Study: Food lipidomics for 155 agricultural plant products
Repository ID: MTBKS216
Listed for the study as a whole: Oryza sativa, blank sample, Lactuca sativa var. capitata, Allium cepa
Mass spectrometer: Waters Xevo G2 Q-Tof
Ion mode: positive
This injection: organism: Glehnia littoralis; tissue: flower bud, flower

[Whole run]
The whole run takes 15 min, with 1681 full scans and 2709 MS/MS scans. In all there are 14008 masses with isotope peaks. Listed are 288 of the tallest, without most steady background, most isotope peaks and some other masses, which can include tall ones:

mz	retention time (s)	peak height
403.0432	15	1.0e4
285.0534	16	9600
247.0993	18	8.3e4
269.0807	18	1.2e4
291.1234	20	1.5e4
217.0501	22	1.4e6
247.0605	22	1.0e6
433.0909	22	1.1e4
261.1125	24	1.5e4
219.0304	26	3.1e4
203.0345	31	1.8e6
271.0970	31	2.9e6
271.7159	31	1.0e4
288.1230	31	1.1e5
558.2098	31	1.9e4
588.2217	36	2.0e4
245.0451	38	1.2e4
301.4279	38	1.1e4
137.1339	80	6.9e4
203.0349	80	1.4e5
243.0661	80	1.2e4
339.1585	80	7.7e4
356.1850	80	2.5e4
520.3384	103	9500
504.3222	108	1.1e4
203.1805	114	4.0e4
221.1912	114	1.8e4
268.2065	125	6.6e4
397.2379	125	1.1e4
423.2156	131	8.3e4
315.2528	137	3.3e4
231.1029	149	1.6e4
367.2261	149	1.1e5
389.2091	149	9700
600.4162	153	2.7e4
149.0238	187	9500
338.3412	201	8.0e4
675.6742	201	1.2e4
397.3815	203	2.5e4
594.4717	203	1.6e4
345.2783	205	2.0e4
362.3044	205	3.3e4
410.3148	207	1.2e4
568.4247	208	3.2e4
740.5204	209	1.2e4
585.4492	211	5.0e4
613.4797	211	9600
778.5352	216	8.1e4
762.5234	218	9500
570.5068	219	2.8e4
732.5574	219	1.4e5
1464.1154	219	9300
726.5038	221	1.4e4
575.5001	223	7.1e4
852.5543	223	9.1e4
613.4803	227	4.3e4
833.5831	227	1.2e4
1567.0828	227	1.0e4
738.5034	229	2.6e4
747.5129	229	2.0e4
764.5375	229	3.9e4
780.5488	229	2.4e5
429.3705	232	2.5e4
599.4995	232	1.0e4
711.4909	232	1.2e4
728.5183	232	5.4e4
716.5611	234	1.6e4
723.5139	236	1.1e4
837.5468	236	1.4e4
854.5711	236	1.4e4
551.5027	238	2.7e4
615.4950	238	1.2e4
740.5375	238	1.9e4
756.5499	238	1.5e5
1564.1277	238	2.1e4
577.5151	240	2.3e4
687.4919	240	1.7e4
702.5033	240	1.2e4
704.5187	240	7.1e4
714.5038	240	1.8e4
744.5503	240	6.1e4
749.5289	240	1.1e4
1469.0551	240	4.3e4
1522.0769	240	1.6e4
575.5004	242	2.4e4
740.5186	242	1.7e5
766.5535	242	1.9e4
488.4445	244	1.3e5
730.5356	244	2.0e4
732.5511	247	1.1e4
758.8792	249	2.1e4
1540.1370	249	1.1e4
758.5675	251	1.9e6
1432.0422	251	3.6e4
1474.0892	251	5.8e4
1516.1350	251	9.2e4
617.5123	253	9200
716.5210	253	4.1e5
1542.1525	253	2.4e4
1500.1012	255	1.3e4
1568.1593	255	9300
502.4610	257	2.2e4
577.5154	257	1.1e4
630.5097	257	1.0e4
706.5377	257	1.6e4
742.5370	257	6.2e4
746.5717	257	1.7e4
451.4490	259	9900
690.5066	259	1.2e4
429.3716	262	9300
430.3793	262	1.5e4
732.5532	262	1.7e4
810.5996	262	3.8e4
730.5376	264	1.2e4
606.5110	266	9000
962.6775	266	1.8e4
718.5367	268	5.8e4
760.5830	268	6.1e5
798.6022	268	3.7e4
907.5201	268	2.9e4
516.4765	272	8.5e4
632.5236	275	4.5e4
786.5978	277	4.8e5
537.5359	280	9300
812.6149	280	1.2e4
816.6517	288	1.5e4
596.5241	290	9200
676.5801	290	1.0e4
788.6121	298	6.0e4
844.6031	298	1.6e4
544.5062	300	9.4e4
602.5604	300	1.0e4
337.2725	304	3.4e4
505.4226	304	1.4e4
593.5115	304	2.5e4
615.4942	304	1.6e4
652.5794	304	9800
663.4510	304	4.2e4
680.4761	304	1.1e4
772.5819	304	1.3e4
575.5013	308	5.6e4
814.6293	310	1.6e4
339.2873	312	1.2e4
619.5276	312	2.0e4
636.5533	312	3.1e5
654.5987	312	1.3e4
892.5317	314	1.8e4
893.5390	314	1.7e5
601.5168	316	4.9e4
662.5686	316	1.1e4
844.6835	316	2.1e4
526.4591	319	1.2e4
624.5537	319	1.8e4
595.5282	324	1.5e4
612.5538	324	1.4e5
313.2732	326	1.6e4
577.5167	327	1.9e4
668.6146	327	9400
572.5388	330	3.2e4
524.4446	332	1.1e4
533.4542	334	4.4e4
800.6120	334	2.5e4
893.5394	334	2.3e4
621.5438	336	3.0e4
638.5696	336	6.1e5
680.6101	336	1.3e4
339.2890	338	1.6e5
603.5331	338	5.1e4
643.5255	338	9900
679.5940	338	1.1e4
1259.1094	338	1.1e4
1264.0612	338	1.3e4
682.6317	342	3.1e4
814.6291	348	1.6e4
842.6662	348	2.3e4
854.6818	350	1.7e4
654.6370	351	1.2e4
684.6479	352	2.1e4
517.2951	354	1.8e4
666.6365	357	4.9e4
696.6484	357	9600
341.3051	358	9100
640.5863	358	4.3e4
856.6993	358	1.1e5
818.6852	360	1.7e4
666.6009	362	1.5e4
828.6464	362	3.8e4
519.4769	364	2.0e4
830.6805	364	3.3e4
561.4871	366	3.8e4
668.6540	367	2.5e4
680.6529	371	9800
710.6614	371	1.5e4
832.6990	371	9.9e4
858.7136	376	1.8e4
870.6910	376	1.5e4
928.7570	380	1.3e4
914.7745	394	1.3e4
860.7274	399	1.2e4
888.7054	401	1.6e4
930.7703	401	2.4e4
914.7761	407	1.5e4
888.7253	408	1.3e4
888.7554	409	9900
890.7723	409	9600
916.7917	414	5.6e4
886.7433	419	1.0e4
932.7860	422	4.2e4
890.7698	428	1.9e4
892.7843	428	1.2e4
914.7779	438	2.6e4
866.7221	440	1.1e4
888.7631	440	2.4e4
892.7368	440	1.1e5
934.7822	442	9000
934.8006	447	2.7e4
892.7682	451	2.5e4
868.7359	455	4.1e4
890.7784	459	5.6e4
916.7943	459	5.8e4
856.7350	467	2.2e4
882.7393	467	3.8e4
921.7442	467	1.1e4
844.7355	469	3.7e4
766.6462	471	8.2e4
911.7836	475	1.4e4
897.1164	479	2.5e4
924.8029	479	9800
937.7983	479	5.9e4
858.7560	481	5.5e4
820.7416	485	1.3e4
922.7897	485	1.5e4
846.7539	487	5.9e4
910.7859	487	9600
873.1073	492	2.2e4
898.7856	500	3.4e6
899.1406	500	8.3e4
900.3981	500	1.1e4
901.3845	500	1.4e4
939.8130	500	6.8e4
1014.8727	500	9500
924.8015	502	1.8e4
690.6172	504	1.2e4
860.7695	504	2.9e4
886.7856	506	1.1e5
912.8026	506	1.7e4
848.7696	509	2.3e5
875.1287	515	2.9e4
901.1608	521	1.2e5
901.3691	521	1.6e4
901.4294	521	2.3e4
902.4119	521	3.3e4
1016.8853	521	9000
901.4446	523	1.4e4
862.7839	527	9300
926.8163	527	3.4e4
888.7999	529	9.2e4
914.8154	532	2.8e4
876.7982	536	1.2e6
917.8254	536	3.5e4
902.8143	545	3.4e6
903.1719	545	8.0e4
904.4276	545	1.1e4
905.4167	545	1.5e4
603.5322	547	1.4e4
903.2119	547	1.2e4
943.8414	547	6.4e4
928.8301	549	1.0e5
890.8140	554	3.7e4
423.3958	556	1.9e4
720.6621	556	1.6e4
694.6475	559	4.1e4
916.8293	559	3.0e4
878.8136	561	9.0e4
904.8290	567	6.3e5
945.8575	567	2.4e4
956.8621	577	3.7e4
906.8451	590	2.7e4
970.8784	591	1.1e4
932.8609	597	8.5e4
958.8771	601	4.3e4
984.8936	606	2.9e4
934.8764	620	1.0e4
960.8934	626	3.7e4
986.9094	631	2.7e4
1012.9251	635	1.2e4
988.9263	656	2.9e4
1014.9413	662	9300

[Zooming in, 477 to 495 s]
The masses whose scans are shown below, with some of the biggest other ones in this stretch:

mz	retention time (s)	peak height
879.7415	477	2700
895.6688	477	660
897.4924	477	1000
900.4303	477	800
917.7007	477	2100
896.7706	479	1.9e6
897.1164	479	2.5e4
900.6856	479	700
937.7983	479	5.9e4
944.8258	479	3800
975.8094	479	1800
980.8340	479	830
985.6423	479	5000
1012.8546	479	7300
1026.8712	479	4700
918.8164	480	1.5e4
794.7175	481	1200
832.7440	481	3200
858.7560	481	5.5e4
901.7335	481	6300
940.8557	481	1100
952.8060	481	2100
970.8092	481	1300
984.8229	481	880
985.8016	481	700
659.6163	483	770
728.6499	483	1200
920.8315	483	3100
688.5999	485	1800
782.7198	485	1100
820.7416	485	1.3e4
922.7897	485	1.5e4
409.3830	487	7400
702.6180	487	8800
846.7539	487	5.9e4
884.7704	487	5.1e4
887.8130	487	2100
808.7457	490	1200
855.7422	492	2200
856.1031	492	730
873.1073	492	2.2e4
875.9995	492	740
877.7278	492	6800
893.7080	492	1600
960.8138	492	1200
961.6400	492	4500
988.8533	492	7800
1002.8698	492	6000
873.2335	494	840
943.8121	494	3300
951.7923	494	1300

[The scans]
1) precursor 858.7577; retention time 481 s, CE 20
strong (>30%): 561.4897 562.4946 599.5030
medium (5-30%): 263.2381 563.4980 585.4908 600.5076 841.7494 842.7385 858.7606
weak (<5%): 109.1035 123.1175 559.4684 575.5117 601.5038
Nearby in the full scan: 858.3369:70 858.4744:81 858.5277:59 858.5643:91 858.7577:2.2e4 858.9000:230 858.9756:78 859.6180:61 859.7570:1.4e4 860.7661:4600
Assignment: Ion C54H100NO6+, likely [M+NH4]+ of C54H96O6; structure open. (p = 0.92). Likely class: Glycerolipids.
Peaks: 123.1175 C9H15+; 263.2381 C18H31O+; 561.4897 C36H65O4+; 575.5117 C37H67O4+; 585.4908 C38H65O4+; 599.5030 C39H67O4+; 858.7606 precursor

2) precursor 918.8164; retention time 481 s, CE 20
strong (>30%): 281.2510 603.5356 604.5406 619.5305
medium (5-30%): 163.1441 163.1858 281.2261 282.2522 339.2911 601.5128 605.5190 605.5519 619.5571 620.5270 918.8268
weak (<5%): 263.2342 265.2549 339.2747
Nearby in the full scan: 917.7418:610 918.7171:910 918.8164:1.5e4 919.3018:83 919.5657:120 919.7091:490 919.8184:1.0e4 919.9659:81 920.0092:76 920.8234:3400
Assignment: Tentative composition C57H108NO7+.
Peaks: 265.2549 C18H33O+; 281.2261 C21H29+; 281.2510 C18H33O2+; 339.2911 C21H39O3+; 603.5356 C39H71O4+; 605.5190 C38H69O5+; 605.5519 C39H73O4+; 619.5305 C39H71O5+; 619.5571 C36H75O7+; 620.5270 C38H70NO5+; 918.8268 precursor

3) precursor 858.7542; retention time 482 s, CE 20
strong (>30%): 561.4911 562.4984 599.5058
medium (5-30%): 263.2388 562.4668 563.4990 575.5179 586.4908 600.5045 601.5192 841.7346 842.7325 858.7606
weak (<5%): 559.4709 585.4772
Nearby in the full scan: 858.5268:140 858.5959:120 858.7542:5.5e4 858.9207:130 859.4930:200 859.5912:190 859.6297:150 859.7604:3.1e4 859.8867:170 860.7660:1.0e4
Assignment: The ion is C54H100NO6+. (p = 0.99). Likely class: Glycerolipids.
Peaks: 263.2388 C18H31O+; 559.4709 C36H63O4+; 561.4911 C36H65O4+; 586.4908 C37H64NO4+; 599.5058 C39H67O4+; 600.5045 C38H66NO4+; 601.5192 C39H69O4+; 841.7346 C54H97O6+ (loss of NH3); 842.7325 C53H96NO6+ (loss of CH4); 858.7606 precursor

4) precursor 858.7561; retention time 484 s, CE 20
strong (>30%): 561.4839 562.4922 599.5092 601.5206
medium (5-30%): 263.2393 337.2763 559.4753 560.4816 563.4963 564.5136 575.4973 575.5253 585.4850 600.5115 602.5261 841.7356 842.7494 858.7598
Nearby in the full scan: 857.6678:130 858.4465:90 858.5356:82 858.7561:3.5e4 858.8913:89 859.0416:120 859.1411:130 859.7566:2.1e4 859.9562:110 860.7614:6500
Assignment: [M+NH4]+ of TG 51:4, C54H96O6 (rule-based lipid annotation).
Peaks: 263.2393 C18H31O+; 337.2763 C21H37O3+; 559.4753 C36H63O4+; 575.5253 C34H71O6+; 599.5092 C39H67O4+; 601.5206 C39H69O4+; 841.7356 C54H97O6+ (loss of NH3); 858.7598 precursor

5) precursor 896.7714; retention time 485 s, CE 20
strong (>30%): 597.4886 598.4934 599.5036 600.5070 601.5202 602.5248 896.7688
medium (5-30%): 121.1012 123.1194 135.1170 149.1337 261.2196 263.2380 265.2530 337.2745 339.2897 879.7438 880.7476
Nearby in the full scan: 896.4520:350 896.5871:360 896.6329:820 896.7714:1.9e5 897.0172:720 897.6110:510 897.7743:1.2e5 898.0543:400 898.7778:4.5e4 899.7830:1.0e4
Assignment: The ion is C57H102NO6+. (p = 1.00). Likely class: Glycerolipids.
Peaks: 121.1012 C9H13+; 135.1170 C10H15+; 149.1337 C11H17+; 263.2380 C18H31O+; 265.2530 C18H33O+; 337.2745 C21H37O3+; 339.2897 C21H39O3+; 597.4886 C39H65O4+; 599.5036 C39H67O4+; 601.5202 C39H69O4+; 879.7438 C57H99O6+ (loss of NH3); 880.7476 C56H98NO6+ (loss of CH4); 896.7688 precursor

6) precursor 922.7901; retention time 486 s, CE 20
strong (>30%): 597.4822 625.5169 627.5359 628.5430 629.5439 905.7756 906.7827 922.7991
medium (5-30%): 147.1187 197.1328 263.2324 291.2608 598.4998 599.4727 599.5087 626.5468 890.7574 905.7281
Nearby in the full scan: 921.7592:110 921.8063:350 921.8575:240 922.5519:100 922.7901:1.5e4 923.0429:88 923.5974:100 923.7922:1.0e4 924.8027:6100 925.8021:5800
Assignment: Tentative composition C59H104NO6+. (p = 0.77). Likely class: Glycerolipids.
Peaks: 147.1187 C11H15+; 197.1328 C15H17+; 599.4727 C38H63O5+; 599.5087 C39H67O4+; 625.5169 C41H69O4+; 627.5359 C41H71O4+; 890.7574 C58H100NO5+ (loss of CH4O); 922.7991 precursor

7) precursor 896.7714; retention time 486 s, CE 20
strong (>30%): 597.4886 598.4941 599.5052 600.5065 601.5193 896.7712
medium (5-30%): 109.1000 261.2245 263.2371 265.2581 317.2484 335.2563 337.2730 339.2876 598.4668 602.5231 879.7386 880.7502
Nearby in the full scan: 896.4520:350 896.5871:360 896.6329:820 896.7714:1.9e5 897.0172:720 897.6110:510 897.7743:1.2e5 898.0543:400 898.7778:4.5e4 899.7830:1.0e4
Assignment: The ion is C57H102NO6+. (p = 1.00). Likely class: Glycerolipids.
Peaks: 261.2245 C18H29O+; 263.2371 C18H31O+; 317.2484 C21H33O2+; 337.2730 C21H37O3+; 597.4886 C39H65O4+; 599.5052 C39H67O4+; 601.5193 C39H69O4+; 880.7502 C56H98NO6+ (loss of CH4); 896.7712 precursor

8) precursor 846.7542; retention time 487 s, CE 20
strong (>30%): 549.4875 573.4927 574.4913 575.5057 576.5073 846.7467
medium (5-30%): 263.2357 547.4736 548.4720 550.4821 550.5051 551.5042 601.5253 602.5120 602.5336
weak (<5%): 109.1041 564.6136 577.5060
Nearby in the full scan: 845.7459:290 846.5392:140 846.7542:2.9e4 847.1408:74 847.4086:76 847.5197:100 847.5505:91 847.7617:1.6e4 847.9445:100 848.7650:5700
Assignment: The ion is C53H100NO6+. (p = 0.99). Likely class: Glycerolipids.
Peaks: 547.4736 C35H63O4+; 548.4720 C34H62NO4+; 549.4875 C35H65O4+; 550.4821 C34H64NO4+; 551.5042 C35H67O4+; 564.6136 C38H78NO+; 573.4927 C37H65O4+; 574.4913 C36H64NO4+; 575.5057 C37H67O4+; 601.5253 C39H69O4+; 602.5120 C38H68NO4+; 602.5336 C35H72NO6+

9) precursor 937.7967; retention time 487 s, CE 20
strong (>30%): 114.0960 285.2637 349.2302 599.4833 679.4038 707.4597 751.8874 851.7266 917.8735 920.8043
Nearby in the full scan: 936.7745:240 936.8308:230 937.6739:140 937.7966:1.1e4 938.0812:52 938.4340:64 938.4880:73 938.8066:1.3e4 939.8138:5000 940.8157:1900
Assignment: Tentative composition C59H105N2O6+. This ion alone may not settle the call. Much of the strong signal is not assigned to this ion.

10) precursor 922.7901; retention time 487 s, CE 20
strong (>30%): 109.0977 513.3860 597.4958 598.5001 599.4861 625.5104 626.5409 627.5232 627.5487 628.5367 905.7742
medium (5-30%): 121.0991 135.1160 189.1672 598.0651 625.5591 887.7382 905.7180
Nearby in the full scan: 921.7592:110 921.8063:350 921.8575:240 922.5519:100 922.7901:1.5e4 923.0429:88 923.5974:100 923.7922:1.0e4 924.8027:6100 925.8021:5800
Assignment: The ion is C59H104NO6+. (p = 0.93). Likely class: Glycerolipids. A better scan would help confirm this.
Peaks: 135.1160 C10H15+; 597.4958 C39H65O4+; 625.5591 C42H73O3+; 626.5409 C37H72NO6+; 628.5367 C40H70NO4+

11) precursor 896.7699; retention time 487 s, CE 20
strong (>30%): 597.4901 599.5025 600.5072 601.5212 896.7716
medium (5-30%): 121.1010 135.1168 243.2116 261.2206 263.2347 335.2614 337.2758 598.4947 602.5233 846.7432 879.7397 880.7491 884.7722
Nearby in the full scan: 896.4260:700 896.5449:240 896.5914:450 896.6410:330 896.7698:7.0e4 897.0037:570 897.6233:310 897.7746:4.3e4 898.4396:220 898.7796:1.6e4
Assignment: The ion is C57H102NO6+. (p = 1.00). Likely class: Glycerolipids.
Peaks: 121.1010 C9H13+; 135.1168 C10H15+; 243.2116 C18H27+; 261.2206 C18H29O+; 335.2614 C21H35O3+; 337.2758 C21H37O3+; 597.4901 C39H65O4+; 599.5025 C39H67O4+; 601.5212 C39H69O4+; 846.7432 C56H96NO4+; 880.7491 C56H98NO6+ (loss of CH4); 896.7716 precursor

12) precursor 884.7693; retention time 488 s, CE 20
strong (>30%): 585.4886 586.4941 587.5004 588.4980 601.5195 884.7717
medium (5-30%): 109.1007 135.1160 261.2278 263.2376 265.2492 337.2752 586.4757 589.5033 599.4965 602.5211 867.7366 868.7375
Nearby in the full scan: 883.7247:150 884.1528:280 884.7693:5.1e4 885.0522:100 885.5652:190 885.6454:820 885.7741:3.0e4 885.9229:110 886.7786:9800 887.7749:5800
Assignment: The ion is C56H102NO6+. (p = 0.98). Likely class: Glycerolipids.
Peaks: 109.1007 C8H13+; 263.2376 C18H31O+; 337.2752 C21H37O3+; 585.4886 C38H65O4+; 588.4980 C37H66NO4+; 601.5195 C39H69O4+; 868.7375 C55H98NO6+ (loss of CH4); 884.7717 precursor

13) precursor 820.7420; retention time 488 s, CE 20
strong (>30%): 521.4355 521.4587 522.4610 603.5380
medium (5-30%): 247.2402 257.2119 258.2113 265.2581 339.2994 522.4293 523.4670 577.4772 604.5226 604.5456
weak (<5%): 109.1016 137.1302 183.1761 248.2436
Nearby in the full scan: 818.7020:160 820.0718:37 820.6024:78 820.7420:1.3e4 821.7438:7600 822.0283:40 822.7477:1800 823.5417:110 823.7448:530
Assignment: Tentative composition C51H98NO6+. (p = 0.74). Likely class: Glycerolipids.
Peaks: 109.1016 C8H13+; 183.1761 C12H23O+; 257.2119 C15H29O3+; 521.4587 C33H61O4+; 603.5380 C39H71O4+

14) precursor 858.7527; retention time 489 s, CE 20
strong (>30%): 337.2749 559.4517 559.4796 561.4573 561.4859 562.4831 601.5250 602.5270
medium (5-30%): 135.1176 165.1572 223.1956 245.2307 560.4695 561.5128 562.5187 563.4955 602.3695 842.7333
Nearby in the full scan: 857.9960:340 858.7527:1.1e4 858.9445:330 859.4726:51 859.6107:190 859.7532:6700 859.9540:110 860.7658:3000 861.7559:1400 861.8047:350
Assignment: The ion is C54H100NO6+. (p = 0.94). Likely class: Glycerolipids.
Peaks: 135.1176 C10H15+; 337.2749 C21H37O3+; 559.4796 C36H63O4+; 560.4695 C35H62NO4+; 561.4573 C35H61O5+; 561.4859 C36H65O4+; 561.5128 C33H69O6+; 562.4831 C35H64NO4+; 601.5250 C39H69O4+; 842.7333 C53H96NO6+ (loss of CH4)

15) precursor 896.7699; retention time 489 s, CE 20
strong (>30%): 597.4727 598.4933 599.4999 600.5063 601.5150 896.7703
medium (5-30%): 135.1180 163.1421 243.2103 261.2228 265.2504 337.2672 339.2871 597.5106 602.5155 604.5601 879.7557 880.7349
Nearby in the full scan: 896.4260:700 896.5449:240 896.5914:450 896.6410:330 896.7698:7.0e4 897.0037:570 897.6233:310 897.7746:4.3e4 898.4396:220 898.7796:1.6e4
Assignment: The ion is C57H102NO6+. (p = 0.98). Likely class: Glycerolipids.
Peaks: 135.1180 C10H15+; 243.2103 C18H27+; 261.2228 C18H29O+; 597.5106 C36H69O6+; 879.7557 C57H99O6+ (loss of NH3); 896.7703 precursor

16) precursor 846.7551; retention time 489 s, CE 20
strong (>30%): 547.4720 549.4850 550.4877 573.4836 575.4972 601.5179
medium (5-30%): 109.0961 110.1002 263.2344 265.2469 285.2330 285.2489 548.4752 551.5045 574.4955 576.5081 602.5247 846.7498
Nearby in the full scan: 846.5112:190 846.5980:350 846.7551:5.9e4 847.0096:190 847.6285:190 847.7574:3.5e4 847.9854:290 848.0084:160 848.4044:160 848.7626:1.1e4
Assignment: The ion is C53H100NO6+. (p = 1.00). Likely class: Glycerolipids.
Peaks: 547.4720 C35H63O4+; 551.5045 C35H67O4+; 601.5179 C39H69O4+; 846.7498 precursor

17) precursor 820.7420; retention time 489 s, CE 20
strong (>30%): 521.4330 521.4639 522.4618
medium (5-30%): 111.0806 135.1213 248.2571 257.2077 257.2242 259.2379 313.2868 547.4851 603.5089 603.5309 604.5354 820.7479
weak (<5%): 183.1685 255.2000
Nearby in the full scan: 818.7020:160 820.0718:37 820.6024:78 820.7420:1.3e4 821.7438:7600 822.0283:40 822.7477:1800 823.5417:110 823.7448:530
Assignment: Tentative composition C51H98NO6+. (p = 0.74). Likely class: Glycerolipids.
Peaks: 111.0806 C7H11O+; 521.4639 C33H61O4+; 820.7479 precursor

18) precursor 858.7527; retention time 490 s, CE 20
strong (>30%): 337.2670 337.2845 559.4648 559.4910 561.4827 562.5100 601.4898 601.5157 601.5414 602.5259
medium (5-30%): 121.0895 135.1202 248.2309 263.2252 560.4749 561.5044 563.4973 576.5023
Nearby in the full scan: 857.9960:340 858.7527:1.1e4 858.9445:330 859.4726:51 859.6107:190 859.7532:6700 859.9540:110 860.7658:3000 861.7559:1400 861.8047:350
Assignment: Tentative composition C54H100NO6+. (p = 0.88). Likely class: Glycerolipids.
Peaks: 559.4910 C33H67O6+; 560.4749 C35H62NO4+; 562.5100 C32H68NO6+; 576.5023 C36H66NO4+; 601.4898 C38H65O5+; 601.5414 C36H73O6+

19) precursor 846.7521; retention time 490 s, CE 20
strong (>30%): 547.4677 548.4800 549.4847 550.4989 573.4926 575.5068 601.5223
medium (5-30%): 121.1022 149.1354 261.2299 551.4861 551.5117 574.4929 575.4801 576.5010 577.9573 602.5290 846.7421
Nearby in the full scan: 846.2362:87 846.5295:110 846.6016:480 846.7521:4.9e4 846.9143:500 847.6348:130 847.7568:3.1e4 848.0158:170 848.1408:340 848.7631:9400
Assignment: Lipid: TG 50:3 (C53H96O6, [M+NH4]+).
Peaks: 121.1022 C9H13+; 573.4926 C37H65O4+; 575.5068 C37H67O4+; 576.5010 C36H66NO4+; 601.5223 C39H69O4+

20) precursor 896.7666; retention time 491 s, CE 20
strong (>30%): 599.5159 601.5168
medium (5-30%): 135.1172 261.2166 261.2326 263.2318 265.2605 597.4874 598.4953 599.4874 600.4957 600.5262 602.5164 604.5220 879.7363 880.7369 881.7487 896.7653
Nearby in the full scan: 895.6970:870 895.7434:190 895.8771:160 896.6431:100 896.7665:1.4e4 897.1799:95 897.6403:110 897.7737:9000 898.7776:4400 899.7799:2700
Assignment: The ion is C57H102NO6+. (p = 0.98). Likely class: Glycerolipids.
Peaks: 135.1172 C10H15+; 597.4874 C39H65O4+; 600.5262 C35H70NO6+; 601.5168 C39H69O4+; 602.5164 C38H68NO4+; 880.7369 C56H98NO6+ (loss of CH4); 896.7653 precursor

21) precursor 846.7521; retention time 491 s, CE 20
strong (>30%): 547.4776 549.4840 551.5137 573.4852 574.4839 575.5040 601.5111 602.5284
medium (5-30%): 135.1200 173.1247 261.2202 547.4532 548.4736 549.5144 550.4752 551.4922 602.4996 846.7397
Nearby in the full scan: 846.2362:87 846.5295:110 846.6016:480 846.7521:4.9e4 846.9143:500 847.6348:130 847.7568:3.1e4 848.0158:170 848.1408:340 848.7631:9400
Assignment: The ion is C53H100NO6+.

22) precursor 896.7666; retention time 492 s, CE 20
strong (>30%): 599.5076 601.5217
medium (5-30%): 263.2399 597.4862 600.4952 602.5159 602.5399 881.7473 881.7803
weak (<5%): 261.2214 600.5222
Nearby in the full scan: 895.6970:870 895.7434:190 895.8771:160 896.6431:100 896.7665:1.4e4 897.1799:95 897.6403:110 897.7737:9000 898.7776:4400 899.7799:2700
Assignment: Ion C57H102NO6+, likely [M+NH4]+ of C57H98O6; structure open. (p = 0.99). Likely class: Glycerolipids.
Peaks: 261.2214 C18H29O+; 263.2399 C18H31O+; 597.4862 C39H65O4+; 599.5076 C39H67O4+; 600.5222 C35H70NO6+; 601.5217 C39H69O4+; 602.5159 C38H68NO4+; 602.5399 C35H72NO6+

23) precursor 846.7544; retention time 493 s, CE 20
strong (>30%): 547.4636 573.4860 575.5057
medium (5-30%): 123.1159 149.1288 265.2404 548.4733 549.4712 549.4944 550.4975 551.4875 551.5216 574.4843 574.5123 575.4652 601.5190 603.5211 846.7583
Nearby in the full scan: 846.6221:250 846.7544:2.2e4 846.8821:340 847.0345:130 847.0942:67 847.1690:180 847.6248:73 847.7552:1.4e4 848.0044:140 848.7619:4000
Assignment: The ion is C53H100NO6+. (p = 0.94). Likely class: Glycerolipids.
Peaks: 548.4733 C34H62NO4+; 549.4944 C35H65O4+; 573.4860 C37H65O4+; 574.4843 C36H64NO4+; 574.5123 C33H68NO6+; 575.4652 C36H63O5+; 575.5057 C37H67O4+; 601.5190 C39H69O4+; 846.7583 precursor

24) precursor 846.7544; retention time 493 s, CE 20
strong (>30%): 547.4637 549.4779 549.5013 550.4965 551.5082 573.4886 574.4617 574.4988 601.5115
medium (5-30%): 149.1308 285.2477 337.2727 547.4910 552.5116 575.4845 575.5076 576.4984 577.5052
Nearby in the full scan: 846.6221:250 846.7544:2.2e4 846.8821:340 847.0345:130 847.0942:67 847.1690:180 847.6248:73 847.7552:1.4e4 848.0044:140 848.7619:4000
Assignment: The ion is C53H100NO6+. (p = 0.92). Likely class: Glycerolipids.
Peaks: 337.2727 C21H37O3+; 547.4910 C32H67O6+; 551.5082 C35H67O4+; 573.4886 C37H65O4+; 575.5076 C37H67O4+; 576.4984 C36H66NO4+

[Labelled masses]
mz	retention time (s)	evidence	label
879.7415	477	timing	probably [M+H]+ of the molecule that gives 896.7706 (C57H98O6)
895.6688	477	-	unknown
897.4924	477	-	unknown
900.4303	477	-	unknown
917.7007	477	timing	probably [M+K]+ of the molecule that gives 896.7706 (C57H98O6)
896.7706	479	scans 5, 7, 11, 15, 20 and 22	probably C57H98O6 [M+NH4]+
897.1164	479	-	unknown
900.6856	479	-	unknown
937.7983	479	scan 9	tentatively C59H105N2O6+ (the spectrum may be mixed)
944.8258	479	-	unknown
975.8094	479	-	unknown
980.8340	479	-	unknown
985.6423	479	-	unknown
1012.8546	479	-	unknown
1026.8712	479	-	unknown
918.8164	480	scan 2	tentatively C57H108NO7+
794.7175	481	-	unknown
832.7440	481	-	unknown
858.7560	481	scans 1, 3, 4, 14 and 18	TG 51:4, C54H96O6 [M+NH4]+
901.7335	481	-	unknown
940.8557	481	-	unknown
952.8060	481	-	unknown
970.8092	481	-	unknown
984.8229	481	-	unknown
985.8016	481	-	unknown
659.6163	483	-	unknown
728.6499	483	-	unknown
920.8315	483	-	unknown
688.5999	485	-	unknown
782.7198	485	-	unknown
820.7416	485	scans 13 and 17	tentatively C51H98NO6+
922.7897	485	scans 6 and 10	tentatively C59H104NO6+
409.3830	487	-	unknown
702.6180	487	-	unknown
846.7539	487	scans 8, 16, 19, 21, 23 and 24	TG 50:3, C53H96O6 [M+NH4]+
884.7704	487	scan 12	C56H102NO6+
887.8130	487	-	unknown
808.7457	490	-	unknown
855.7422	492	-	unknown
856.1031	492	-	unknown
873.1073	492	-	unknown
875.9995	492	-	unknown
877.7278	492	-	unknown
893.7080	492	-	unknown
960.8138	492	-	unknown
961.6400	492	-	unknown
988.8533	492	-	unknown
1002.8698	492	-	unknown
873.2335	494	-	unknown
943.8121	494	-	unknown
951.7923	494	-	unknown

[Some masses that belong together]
- At 479 s, 3 masses probably come from one molecule, C57H98O6: 896.7706 [M+NH4]+, 879.7415 [M+H]+ and 917.7007 [M+K]+.